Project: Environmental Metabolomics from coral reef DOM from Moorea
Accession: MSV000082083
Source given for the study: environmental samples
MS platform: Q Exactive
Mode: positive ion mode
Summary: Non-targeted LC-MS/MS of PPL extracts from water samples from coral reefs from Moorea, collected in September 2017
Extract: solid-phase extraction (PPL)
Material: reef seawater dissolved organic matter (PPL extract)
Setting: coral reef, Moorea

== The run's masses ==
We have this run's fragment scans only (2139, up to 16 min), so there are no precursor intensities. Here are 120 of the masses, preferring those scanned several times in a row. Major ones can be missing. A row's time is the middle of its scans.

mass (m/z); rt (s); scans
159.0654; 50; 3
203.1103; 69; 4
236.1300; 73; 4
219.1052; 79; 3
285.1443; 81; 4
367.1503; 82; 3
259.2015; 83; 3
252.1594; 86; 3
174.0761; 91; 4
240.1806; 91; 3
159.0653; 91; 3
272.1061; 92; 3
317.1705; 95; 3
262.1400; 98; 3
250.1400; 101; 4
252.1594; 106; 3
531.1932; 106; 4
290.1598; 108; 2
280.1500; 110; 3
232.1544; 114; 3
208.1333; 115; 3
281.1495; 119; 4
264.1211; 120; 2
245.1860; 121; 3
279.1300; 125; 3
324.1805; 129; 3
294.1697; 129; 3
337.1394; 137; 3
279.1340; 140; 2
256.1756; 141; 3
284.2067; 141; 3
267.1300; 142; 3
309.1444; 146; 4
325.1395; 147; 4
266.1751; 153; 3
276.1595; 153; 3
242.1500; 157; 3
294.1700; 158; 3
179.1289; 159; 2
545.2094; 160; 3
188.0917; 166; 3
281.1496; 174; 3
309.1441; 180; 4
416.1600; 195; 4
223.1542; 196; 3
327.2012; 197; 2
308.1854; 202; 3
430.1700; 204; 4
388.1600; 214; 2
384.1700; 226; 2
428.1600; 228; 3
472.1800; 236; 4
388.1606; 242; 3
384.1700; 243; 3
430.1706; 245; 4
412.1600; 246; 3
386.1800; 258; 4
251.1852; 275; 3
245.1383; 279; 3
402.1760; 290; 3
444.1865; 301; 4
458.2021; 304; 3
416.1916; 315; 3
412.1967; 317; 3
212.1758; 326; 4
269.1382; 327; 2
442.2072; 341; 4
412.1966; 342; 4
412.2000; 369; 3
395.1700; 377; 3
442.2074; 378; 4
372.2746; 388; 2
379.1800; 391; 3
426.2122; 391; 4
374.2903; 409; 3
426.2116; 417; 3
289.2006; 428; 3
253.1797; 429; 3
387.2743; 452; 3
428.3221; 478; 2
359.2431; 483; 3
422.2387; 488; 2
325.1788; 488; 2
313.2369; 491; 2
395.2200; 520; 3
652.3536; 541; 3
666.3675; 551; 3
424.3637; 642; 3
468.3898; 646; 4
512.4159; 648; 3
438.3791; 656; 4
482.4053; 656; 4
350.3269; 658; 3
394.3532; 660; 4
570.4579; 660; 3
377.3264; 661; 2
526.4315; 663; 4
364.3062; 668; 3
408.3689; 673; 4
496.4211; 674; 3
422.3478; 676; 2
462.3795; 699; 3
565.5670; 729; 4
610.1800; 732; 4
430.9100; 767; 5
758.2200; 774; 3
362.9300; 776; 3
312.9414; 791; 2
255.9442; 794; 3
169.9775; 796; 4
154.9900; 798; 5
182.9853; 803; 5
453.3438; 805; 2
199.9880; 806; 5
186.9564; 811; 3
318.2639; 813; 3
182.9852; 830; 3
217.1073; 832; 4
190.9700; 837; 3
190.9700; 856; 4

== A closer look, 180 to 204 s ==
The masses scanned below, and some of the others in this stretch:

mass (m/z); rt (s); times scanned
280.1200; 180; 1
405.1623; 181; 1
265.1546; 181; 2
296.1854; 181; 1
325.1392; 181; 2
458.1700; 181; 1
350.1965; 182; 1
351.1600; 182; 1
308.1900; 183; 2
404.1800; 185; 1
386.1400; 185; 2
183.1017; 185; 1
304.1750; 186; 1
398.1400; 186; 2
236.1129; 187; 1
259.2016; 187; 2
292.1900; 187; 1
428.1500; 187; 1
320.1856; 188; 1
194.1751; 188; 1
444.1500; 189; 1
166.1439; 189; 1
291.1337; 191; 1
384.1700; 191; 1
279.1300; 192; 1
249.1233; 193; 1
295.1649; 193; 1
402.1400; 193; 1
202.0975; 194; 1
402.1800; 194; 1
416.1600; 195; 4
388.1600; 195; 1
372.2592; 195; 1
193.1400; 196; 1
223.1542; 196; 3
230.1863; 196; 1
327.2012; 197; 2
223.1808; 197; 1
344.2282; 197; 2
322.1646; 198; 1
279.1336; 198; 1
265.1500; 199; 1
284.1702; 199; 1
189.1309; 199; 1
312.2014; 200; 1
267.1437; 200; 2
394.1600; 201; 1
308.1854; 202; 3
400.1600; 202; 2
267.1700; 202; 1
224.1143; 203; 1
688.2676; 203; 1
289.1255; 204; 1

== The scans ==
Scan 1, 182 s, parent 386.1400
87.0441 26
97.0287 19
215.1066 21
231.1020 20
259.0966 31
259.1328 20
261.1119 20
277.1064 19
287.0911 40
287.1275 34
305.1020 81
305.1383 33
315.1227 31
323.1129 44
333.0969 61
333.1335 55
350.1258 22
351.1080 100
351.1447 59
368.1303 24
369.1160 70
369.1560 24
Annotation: Mass differences fit H2O to 368.1303. By mass alone: 97.0287 C5H5O2+, 87.0441 C4H7O2+.

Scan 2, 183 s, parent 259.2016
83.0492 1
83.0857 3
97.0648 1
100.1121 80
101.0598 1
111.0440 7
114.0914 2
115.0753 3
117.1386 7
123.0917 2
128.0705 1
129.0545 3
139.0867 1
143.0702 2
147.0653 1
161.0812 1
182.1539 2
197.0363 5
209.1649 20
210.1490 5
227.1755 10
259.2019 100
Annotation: C13H27N2O3+; most likely C13H26N2O3 as [M+H]+. No structure assigned. Estimated probability 0.99.
Structure candidates for C13H26N2O3 [M+H]+, most likely first: methyl 6-(6-aminohexylamino)-6-oxohexanoate, COC(=O)CCCCC(=O)NCCCCCCN (45%); 7-(6-aminohexylamino)-7-oxoheptanoic acid, NCCCCCCNC(=O)CCCCCC(=O)O (18%); other (37%)
Fragment ions: 259.2019 C13H27N2O3+ precursor; 227.1755 C12H23N2O2+ loss of CH4O; 210.1490 C12H20NO2+; 209.1649 C12H21N2O+; 129.0545 C6H9O3+ loss of C7H18N2; 117.1386 C6H17N2+ loss of C7H10O3; 111.0440 C6H7O2+; 100.1121 C6H14N+ loss of C7H13NO3; 83.0857 C6H11+ loss of C7H16N2O3

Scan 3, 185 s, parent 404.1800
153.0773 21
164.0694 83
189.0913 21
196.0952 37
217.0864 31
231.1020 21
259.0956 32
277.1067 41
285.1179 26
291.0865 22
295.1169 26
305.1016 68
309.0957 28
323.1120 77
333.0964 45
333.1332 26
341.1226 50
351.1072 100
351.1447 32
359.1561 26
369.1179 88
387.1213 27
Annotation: Reads as metal adduct ion. Estimated probability 0.65.

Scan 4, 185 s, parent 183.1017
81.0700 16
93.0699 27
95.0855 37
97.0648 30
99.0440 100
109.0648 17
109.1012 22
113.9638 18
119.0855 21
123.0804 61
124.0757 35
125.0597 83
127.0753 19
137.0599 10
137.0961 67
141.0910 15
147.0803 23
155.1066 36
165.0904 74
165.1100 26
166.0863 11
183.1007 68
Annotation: Composition C10H15O3+; not identified further. Estimated probability 1.00.
Fragment ions: 183.1007 C10H15O3+ precursor; 165.0904 C10H13O2+ loss of H2O; 155.1066 C9H15O2+ loss of CO; 147.0803 C10H11O+ loss of 2 H2O; 141.0910 C8H13O2+ loss of C2H2O; 137.0961 C9H13O+ loss of CH2O2; 137.0599 C8H9O2+ loss of C2H6O; 127.0753 C7H11O2+ loss of C3H4O; 125.0597 C7H9O2+ loss of C3H6O; 123.0804 C8H11O+ loss of C2H4O2; 119.0855 C9H11+ loss of CH2O2 + H2O; 109.1012 C8H13+ loss of C2H2O3; 109.0648 C7H9O+ loss of C3H6O2; 99.0440 C5H7O2+ loss of C5H8O; 97.0648 C6H9O+ loss of C4H6O2; 95.0855 C7H11+ loss of C3H4O3; 93.0699 C7H9+ loss of C3H6O3; 81.0700 C6H9+ loss of C4H6O3

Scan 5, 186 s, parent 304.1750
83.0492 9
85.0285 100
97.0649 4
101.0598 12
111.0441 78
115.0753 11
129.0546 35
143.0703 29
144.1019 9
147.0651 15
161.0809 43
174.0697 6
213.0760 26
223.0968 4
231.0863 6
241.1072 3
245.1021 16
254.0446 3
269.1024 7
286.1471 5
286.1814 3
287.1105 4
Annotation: Lipid: CAR 7:1;O2 (C14H25NO6, [M+H]+).
Fragment ions: 245.1021 C11H17O6+ loss of C3H9N; 231.0863 C10H15O6+ loss of C4H11N; 161.0809 C7H13O4+ loss of C7H13NO2; 147.0651 C6H11O4+ loss of C8H15NO2; 144.1019 C7H14NO2+ loss of C7H12O4; 143.0703 C7H11O3+ loss of C7H15NO3; 129.0546 C6H9O3+ loss of C8H17NO3; 115.0753 C6H11O2+ loss of C8H15NO4; 111.0441 C6H7O2+ loss of C8H19NO4; 101.0598 C5H9O2+; 85.0285 C4H5O2+; 83.0492 C5H7O+

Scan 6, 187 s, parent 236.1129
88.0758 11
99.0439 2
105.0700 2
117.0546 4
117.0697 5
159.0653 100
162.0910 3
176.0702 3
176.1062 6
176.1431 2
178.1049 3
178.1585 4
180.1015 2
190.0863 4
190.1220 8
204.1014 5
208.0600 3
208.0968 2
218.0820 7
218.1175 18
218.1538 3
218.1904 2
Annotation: Likely triacetin, CC(=O)OCC(COC(C)=O)OC(C)=O (C9H14O6, [M+NH4]+). Estimated probability 0.79.
Structure candidates for C9H14O6 [M+NH4]+, most likely first: triacetin, CC(=O)OCC(COC(C)=O)OC(C)=O (79%); 1,1-diacetyloxypropan-2-yl acetate, CC(=O)OC(C)C(OC(C)=O)OC(C)=O (4%); other (17%)
Fragment ions: 159.0653 C7H11O4+ loss of C2H7NO2; 117.0546 C5H9O3+ loss of C4H9NO3

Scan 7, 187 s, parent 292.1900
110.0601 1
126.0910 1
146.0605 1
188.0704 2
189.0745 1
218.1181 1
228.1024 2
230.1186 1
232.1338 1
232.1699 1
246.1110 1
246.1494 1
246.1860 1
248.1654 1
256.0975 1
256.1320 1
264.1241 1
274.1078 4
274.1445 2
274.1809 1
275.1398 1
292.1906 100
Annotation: Best ion formula, uncertain: C17H26NO3+.

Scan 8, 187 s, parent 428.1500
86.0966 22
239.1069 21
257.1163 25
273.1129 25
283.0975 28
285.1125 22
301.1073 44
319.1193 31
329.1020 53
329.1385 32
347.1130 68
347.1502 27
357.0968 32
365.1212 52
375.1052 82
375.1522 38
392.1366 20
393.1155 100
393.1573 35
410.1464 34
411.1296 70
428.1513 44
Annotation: By mass alone: 86.0966 C5H12N+.

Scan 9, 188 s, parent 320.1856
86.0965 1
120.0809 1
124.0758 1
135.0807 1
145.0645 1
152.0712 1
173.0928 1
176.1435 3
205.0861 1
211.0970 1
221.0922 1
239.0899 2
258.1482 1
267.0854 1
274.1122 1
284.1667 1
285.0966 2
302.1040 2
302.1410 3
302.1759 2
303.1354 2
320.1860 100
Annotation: Composition C18H26NO4+; not identified further. This scan alone may not settle the call.

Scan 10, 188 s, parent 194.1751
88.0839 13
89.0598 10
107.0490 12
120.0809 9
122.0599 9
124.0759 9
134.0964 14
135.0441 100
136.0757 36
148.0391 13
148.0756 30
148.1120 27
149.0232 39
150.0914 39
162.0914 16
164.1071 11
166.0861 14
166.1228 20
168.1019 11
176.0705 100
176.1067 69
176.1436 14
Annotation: No annotation.

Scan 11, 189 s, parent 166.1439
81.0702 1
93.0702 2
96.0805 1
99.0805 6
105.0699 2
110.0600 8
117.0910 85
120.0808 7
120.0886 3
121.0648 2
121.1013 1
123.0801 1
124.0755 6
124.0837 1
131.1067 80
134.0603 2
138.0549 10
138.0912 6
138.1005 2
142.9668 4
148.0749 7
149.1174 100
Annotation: C7H20NO3+; most likely C7H16O3 as [M+NH4]+. No structure assigned. Estimated probability 0.95.
Fragment ions: 149.1174 C7H17O3+ loss of NH3; 131.1067 C7H15O2+ loss of H2O + NH3; 117.0910 C6H13O2+; 99.0805 C6H11O+

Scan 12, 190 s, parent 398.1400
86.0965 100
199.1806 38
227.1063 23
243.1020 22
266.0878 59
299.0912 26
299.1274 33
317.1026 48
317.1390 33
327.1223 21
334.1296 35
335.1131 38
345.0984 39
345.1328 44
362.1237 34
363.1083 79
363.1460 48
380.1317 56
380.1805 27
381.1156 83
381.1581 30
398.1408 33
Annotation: By mass alone: 86.0965 C5H12N+.

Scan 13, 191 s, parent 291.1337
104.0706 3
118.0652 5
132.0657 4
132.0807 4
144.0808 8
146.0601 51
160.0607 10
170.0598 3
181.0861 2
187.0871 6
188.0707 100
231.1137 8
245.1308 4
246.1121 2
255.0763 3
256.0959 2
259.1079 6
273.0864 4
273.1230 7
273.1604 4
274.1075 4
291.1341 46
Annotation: Composition C15H19N2O4+; not identified further. Estimated probability 1.00.
Fragment ions: 291.1341 C15H19N2O4+ precursor; 273.1230 C15H17N2O3+ loss of H2O; 259.1079 C14H15N2O3+ loss of CH4O; 231.1137 C13H15N2O2+ loss of C2H4O2; 188.0707 C11H10NO2+ loss of C4H9NO2; 187.0871 C11H11N2O+ loss of C4H8O3; 160.0607 C6H10NO4+ loss of C9H9N; 146.0601 C9H8NO+ loss of C6H11NO3; 144.0808 C10H10N+ loss of C5H9NO4; 118.0652 C8H8N+ loss of C7H11NO4

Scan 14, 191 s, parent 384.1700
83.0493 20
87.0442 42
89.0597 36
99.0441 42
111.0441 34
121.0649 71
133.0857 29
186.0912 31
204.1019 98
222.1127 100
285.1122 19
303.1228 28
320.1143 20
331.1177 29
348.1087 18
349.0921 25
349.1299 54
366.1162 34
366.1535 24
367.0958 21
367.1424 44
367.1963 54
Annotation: Mass differences fit NH3 to 367.1424. By mass alone: 133.0857 C6H13O3+, 121.0649 C8H9O+, 111.0441 C6H7O2+, 99.0441 C5H7O2+, 89.0597 C4H9O2+, 87.0442 C4H7O2+, 83.0493 C5H7O+.

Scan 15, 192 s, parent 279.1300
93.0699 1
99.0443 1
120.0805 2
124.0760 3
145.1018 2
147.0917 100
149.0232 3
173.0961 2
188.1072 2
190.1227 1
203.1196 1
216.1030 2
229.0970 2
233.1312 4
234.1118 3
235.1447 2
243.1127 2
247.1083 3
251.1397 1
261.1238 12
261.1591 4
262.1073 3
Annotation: Candidate ion formulas, none certain: C9H19N4O6+ 0.14.

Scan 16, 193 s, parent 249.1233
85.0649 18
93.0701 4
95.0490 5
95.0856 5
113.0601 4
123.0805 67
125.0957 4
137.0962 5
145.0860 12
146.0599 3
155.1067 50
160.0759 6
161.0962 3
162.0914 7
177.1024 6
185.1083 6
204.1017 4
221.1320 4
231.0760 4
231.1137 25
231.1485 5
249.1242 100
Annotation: Composition C13H17N2O3+; not identified further. Estimated probability 0.99.
Fragment ions: 249.1242 C13H17N2O3+ precursor; 231.1137 C13H15N2O2+ loss of H2O; 204.1017 C12H14NO2+ loss of CH3NO; 185.1083 C12H13N2+ loss of CH2O2 + H2O; 177.1024 C10H13N2O+ loss of C3H4O2; 162.0914 C10H12NO+ loss of C3H5NO2; 161.0962 C11H13O+ loss of C2H4N2O2; 160.0759 C10H10NO+ loss of C3H7NO2; 155.1067 C9H15O2+ loss of C4H2N2O; 146.0599 C9H8NO+ loss of C4H9NO2; 145.0860 C7H13O3+ loss of C6H4N2; 137.0962 C9H13O+ loss of C4H4N2O2; 125.0957 C8H13O+ loss of C5H4N2O2; 123.0805 C8H11O+ loss of C5H6N2O2; 113.0601 C6H9O2+ loss of C7H8N2O; 95.0856 C7H11+ loss of C6H6N2O3; 95.0490 C6H7O+ loss of C7H10N2O2; 93.0701 C7H9+ loss of C6H8N2O3; 85.0649 C5H9O+ loss of C8H8N2O2

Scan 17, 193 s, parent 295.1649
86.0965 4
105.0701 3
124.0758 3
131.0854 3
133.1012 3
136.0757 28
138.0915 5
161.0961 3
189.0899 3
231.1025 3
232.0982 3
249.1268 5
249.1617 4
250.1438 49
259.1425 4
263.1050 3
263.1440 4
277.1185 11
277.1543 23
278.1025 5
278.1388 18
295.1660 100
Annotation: Tentatively H-Tyr-Leu-OH, CC(C)CC(NC(=O)C(N)Cc1ccc(O)cc1)C(=O)O or a related isomer (C15H22N2O4, [M+H]+). Estimated probability 0.51. Class: Carboxylic acids and derivatives.
Fragment ions: 295.1660 C15H23N2O4+ precursor; 278.1388 C15H20NO4+ loss of NH3; 277.1543 C15H21N2O3+ loss of H2O; 250.1438 C14H20NO3+ loss of CH3NO; 231.1025 C14H15O3+; 161.0961 C11H13O+ loss of C4H10N2O3; 138.0915 C8H12NO+ loss of C7H11NO3; 136.0757 C8H10NO+ loss of C7H13NO3; 133.1012 C10H13+ loss of C5H10N2O4; 131.0854 C10H11+ loss of C5H12N2O4; 124.0758 C7H10NO+ loss of C8H13NO3; 105.0701 C8H9+ loss of C7H14N2O4; 86.0965 C5H12N+

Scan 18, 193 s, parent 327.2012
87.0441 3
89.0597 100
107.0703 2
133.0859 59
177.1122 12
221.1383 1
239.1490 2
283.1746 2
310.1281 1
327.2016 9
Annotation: Composition C14H31O8+; not identified further. Estimated probability 1.00. Class: Organooxygen compounds.
Fragment ions: 327.2016 C14H31O8+ precursor; 177.1122 C8H17O4+ loss of C6H14O4; 133.0859 C6H13O3+ loss of C8H18O5; 89.0597 C4H9O2+

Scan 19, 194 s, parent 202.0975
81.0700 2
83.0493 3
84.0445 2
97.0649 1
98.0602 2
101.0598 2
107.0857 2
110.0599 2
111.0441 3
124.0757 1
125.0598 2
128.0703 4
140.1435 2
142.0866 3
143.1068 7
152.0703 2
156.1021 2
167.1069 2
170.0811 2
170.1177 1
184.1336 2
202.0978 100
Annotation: By mass alone: 167.1069 C10H15O2+, 125.0598 C7H9O2+, 124.0757 C7H10NO+, 110.0599 C6H8NO+, 107.0857 C8H11+, 98.0602 C5H8NO+, 97.0649 C6H9O+, 84.0445 C4H6NO+, 81.0700 C6H9+.

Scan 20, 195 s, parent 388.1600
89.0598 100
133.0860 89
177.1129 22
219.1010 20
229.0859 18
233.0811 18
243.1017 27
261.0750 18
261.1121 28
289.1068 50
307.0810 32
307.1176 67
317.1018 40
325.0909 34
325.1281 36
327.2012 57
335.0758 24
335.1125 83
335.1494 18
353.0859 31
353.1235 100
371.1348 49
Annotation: C17H26NO9+; most likely C17H22O9 as [M+NH4]+. No structure assigned. Estimated probability 0.97.
Fragment ions: 371.1348 C17H23O9+ loss of NH3; 353.1235 C17H21O8+ loss of H2O + NH3; 335.1125 C17H19O7+ loss of 2 H2O + NH3; 325.1281 C16H21O7+ loss of CH5NO2; 325.0909 C15H17O8+; 317.1018 C17H17O6+; 307.1176 C16H19O6+; 307.0810 C15H15O7+; 289.1068 C16H17O5+; 261.1121 C15H17O4+; 261.0750 C14H13O5+; 243.1017 C15H15O3+; 229.0859 C14H13O3+; 219.1010 C13H15O3+ loss of C4H11NO6; 177.1129 C8H17O4+; 133.0860 C6H13O3+; 89.0598 C4H9O2+

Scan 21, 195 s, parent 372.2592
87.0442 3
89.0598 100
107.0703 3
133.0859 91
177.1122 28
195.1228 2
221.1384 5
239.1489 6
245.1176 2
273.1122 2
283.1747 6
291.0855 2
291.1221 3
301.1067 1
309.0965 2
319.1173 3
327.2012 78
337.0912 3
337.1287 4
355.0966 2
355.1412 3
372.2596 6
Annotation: C16H38NO8+; most likely C16H34O8 as [M+NH4]+. No structure assigned. Estimated probability 0.96. Class: Organooxygen compounds.
Structure candidates for C16H34O8 [M+NH4]+, most likely first: CCOCCOCCOCCOCCOCCOCCOCCO (20%); other (80%)
Fragment ions: 372.2596 C16H38NO8+ precursor; 327.2012 C14H31O8+ loss of C2H7N; 283.1747 C12H27O7+ loss of C4H11NO; 239.1489 C10H23O6+ loss of C6H15NO2; 177.1122 C8H17O4+; 133.0859 C6H13O3+; 89.0598 C4H9O2+

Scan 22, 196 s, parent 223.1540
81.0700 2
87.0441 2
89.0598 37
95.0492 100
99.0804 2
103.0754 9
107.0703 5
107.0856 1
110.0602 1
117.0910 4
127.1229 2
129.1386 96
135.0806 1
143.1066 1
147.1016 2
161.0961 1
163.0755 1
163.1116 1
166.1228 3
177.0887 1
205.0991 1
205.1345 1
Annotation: C10H23O5+; most likely C10H22O5 as [M+H]+. No structure assigned. Estimated probability 0.97.
Structure candidates for C10H22O5 [M+H]+, most likely first: CC(O)COC(C)COCCOCCO (in silico) (9%); 2-[2-[2-(2-hydroxyethoxy)ethoxy]propoxy]propan-1-ol, CC(CO)OCC(C)OCCOCCO (3%); other (88%)
Fragment ions: 107.0703 C4H11O3+ loss of C6H12O2; 103.0754 C5H11O2+ loss of C5H12O3; 95.0492 C6H7O+; 89.0598 C4H9O2+ loss of C6H14O3

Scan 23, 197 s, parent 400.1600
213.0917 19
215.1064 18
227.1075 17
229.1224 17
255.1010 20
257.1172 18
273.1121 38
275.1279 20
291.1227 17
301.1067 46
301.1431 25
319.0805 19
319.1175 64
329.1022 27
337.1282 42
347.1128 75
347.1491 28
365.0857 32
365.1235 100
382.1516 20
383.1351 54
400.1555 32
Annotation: C18H26NO9+; most likely C18H22O9 as [M+NH4]+. No structure assigned. Estimated probability 0.97.
Fragment ions: 383.1351 C18H23O9+ loss of NH3; 365.1235 C18H21O8+ loss of H2O + NH3; 347.1128 C18H19O7+ loss of 2 H2O + NH3; 337.1282 C17H21O7+ loss of CH5NO2; 329.1022 C18H17O6+; 319.1175 C17H19O6+; 319.0805 C16H15O7+; 301.1067 C17H17O5+; 291.1227 C16H19O5+ loss of C2H7NO4; 275.1279 C16H19O4+ loss of C2H7NO5; 273.1121 C16H17O4+; 257.1172 C16H17O3+; 255.1010 C16H15O3+; 229.1224 C15H17O2+ loss of C3H9NO7; 227.1075 C15H15O2+; 215.1064 C14H15O2+ loss of C4H11NO7; 213.0917 C14H13O2+

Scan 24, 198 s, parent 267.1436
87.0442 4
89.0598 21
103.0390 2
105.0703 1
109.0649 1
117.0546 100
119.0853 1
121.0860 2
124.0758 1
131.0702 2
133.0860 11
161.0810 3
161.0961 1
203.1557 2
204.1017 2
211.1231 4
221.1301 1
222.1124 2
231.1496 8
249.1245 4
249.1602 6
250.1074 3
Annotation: C11H23O7+; most likely C11H22O7 as [M+H]+. No structure assigned. Estimated probability 0.98.
Fragment ions: 133.0860 C6H13O3+ loss of C5H10O4; 117.0546 C5H9O3+ loss of C6H14O4; 89.0598 C4H9O2+ loss of C7H14O5

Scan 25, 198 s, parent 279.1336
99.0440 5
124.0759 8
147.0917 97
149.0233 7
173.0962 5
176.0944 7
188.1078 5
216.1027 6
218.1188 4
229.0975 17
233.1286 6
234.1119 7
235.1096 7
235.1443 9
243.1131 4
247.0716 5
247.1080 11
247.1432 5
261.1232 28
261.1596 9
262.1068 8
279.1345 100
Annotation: C14H19N2O4+; most likely C14H18N2O4 as [M+H]+. No structure assigned. Estimated probability 0.77.
Structure candidates for C14H18N2O4 [M+H]+, most likely first: alpha-ribazole, Cc1cc2ncn(C3OC(CO)C(O)C3O)c2cc1C (12%); other (88%)
Fragment ions: 279.1345 C14H19N2O4+ precursor; 262.1068 C14H16NO4+ loss of NH3; 261.1232 C14H17N2O3+ loss of H2O; 247.1080 C13H15N2O3+ loss of CH4O; 243.1131 C14H15N2O2+ loss of 2 H2O; 235.1443 C13H19N2O2+ loss of CO2; 234.1119 C13H16NO3+ loss of CH3NO; 233.1286 C13H17N2O2+ loss of CH2O2; 229.0975 C13H13N2O2+; 216.1027 C13H14NO2+ loss of CH5NO2; 188.1078 C12H14NO+ loss of C2H5NO3; 173.0962 C12H13O+ loss of C2H6N2O3; 149.0233 C8H5O3+ loss of C6H14N2O; 147.0917 C9H11N2+ loss of C5H8O4; 124.0759 C7H10NO+ loss of C7H9NO3; 99.0440 C5H7O2+ loss of C9H12N2O2

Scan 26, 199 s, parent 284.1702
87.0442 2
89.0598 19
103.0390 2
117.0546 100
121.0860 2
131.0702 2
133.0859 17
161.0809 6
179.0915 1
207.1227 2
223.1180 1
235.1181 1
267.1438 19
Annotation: Comes out with scan 24, and together they fit one molecule, C11H22O7, as [M+H]+ there and [M+NH4]+ here. Tentatively COC(=O)COCCOCCOCCOCCO (C11H22O7, [M+NH4]+). Estimated probability 0.69.
Structure candidates for C11H22O7 [M+NH4]+, most likely first: COC(=O)COCCOCCOCCOCCO (69%); other (31%)
Fragment ions: 267.1438 C11H23O7+ loss of NH3; 133.0859 C6H13O3+ loss of C5H13NO4; 117.0546 C5H9O3+; 89.0598 C4H9O2+ loss of C7H17NO5

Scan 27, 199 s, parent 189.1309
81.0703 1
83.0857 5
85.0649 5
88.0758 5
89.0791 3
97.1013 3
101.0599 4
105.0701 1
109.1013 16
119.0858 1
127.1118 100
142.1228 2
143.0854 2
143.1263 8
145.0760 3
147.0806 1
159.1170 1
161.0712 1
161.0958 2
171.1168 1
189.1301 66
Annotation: Composition C10H21OS+; not identified further. Estimated probability 0.96.
Structure candidates for C10H21OS [M]+, most likely first: CC(=O)CCCCCC[S+](C)C (in silico) (11%); other (89%)
Fragment ions: 189.1301 C10H21OS+ precursor; 127.1118 C8H15O+ loss of C2H6S; 109.1013 C8H13+; 85.0649 C5H9O+ loss of C5H12S; 83.0857 C6H11+ loss of C4H10OS

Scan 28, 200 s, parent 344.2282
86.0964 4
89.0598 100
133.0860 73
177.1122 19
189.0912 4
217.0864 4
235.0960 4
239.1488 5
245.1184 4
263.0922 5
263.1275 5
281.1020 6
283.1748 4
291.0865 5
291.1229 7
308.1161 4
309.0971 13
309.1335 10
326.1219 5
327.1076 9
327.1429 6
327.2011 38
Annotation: heptaethylene glycol, OCCOCCOCCOCCOCCOCCOCCO or a close isomer (C14H30O8, [M+NH4]+). Estimated probability 0.90.
Structure candidates for C14H30O8 [M+NH4]+, most likely first: heptaethylene glycol, OCCOCCOCCOCCOCCOCCOCCO (15%); other (85%)
Fragment ions: 327.2011 C14H31O8+ loss of NH3; 283.1748 C12H27O7+ loss of C2H7NO; 239.1488 C10H23O6+ loss of C4H11NO2; 177.1122 C8H17O4+; 133.0860 C6H13O3+; 89.0598 C4H9O2+

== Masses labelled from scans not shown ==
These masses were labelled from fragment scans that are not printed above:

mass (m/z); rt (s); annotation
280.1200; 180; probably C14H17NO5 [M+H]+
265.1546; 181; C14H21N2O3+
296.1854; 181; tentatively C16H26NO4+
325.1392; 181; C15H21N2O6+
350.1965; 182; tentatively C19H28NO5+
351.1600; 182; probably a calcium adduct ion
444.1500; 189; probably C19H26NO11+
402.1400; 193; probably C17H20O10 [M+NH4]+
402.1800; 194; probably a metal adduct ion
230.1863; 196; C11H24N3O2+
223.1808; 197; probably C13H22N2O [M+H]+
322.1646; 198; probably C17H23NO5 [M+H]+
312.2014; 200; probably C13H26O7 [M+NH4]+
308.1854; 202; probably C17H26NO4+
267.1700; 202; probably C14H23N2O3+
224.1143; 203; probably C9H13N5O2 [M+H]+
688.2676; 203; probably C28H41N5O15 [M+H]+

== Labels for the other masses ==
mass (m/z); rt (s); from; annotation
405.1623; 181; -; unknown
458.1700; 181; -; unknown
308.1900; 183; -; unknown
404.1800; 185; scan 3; probably a metal adduct ion
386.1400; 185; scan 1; unknown
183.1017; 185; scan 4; C10H15O3+
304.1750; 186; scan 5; CAR 7:1;O2, C14H25NO6 [M+H]+
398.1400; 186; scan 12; unknown
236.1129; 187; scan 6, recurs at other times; likely triacetin, C9H14O6 [M+NH4]+ (perhaps background, or a peak's tail)
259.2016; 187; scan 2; probably C13H26N2O3 [M+H]+
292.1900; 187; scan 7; tentatively C17H26NO3+
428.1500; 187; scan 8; unknown
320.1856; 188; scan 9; probably C18H26NO4+
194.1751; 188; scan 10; unknown
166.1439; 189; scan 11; probably C7H16O3 [M+NH4]+
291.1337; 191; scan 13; C15H19N2O4+
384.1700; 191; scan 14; unknown
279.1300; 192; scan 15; unknown
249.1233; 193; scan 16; C13H17N2O3+
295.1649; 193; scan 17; tentatively H-Tyr-Leu-OH or an isomer, C15H22N2O4 [M+H]+
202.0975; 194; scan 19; unknown
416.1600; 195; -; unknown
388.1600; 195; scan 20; probably C17H22O9 [M+NH4]+
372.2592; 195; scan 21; probably C16H34O8 [M+NH4]+, in a PEG-type series, so probably a contaminant
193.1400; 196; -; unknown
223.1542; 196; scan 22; probably C10H22O5 [M+H]+
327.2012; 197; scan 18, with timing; probably [M+H]+ of the molecule that gives 344.2282 (heptaethylene glycol or an isomer), usually a lab contaminant
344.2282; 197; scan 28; heptaethylene glycol or an isomer, C14H30O8 [M+NH4]+, usually a lab contaminant
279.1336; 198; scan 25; probably C14H18N2O4 [M+H]+
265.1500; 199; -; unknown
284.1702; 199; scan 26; tentatively COC(=O)COCCOCCOCCOCCO, C11H22O7 [M+NH4]+, usually a lab contaminant
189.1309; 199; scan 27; C10H21OS+
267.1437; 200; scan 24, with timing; probably [M+H]+ of the molecule that gives 284.1702 (tentatively COC(=O)COCCOCCOCCOCCO), usually a lab contaminant
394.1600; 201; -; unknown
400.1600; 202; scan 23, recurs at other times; probably C18H22O9 [M+NH4]+ (perhaps background, or a peak's tail)
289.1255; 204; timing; probably [M+Na]+ of the molecule that gives 284.1702 (tentatively COC(=O)COCCOCCOCCOCCO), usually a lab contaminant

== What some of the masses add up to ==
- At 197 s, 2 masses probably come from one molecule, heptaethylene glycol or an isomer (C14H30O8), usually a lab contaminant: 344.2282 [M+NH4]+ and 327.2012 [M+H]+.
- At 199 s, 3 masses probably come from one molecule, tentatively COC(=O)COCCOCCOCCOCCO (C11H22O7), usually a lab contaminant: 284.1702 [M+NH4]+, 267.1437 [M+H]+ and 289.1255 [M+Na]+.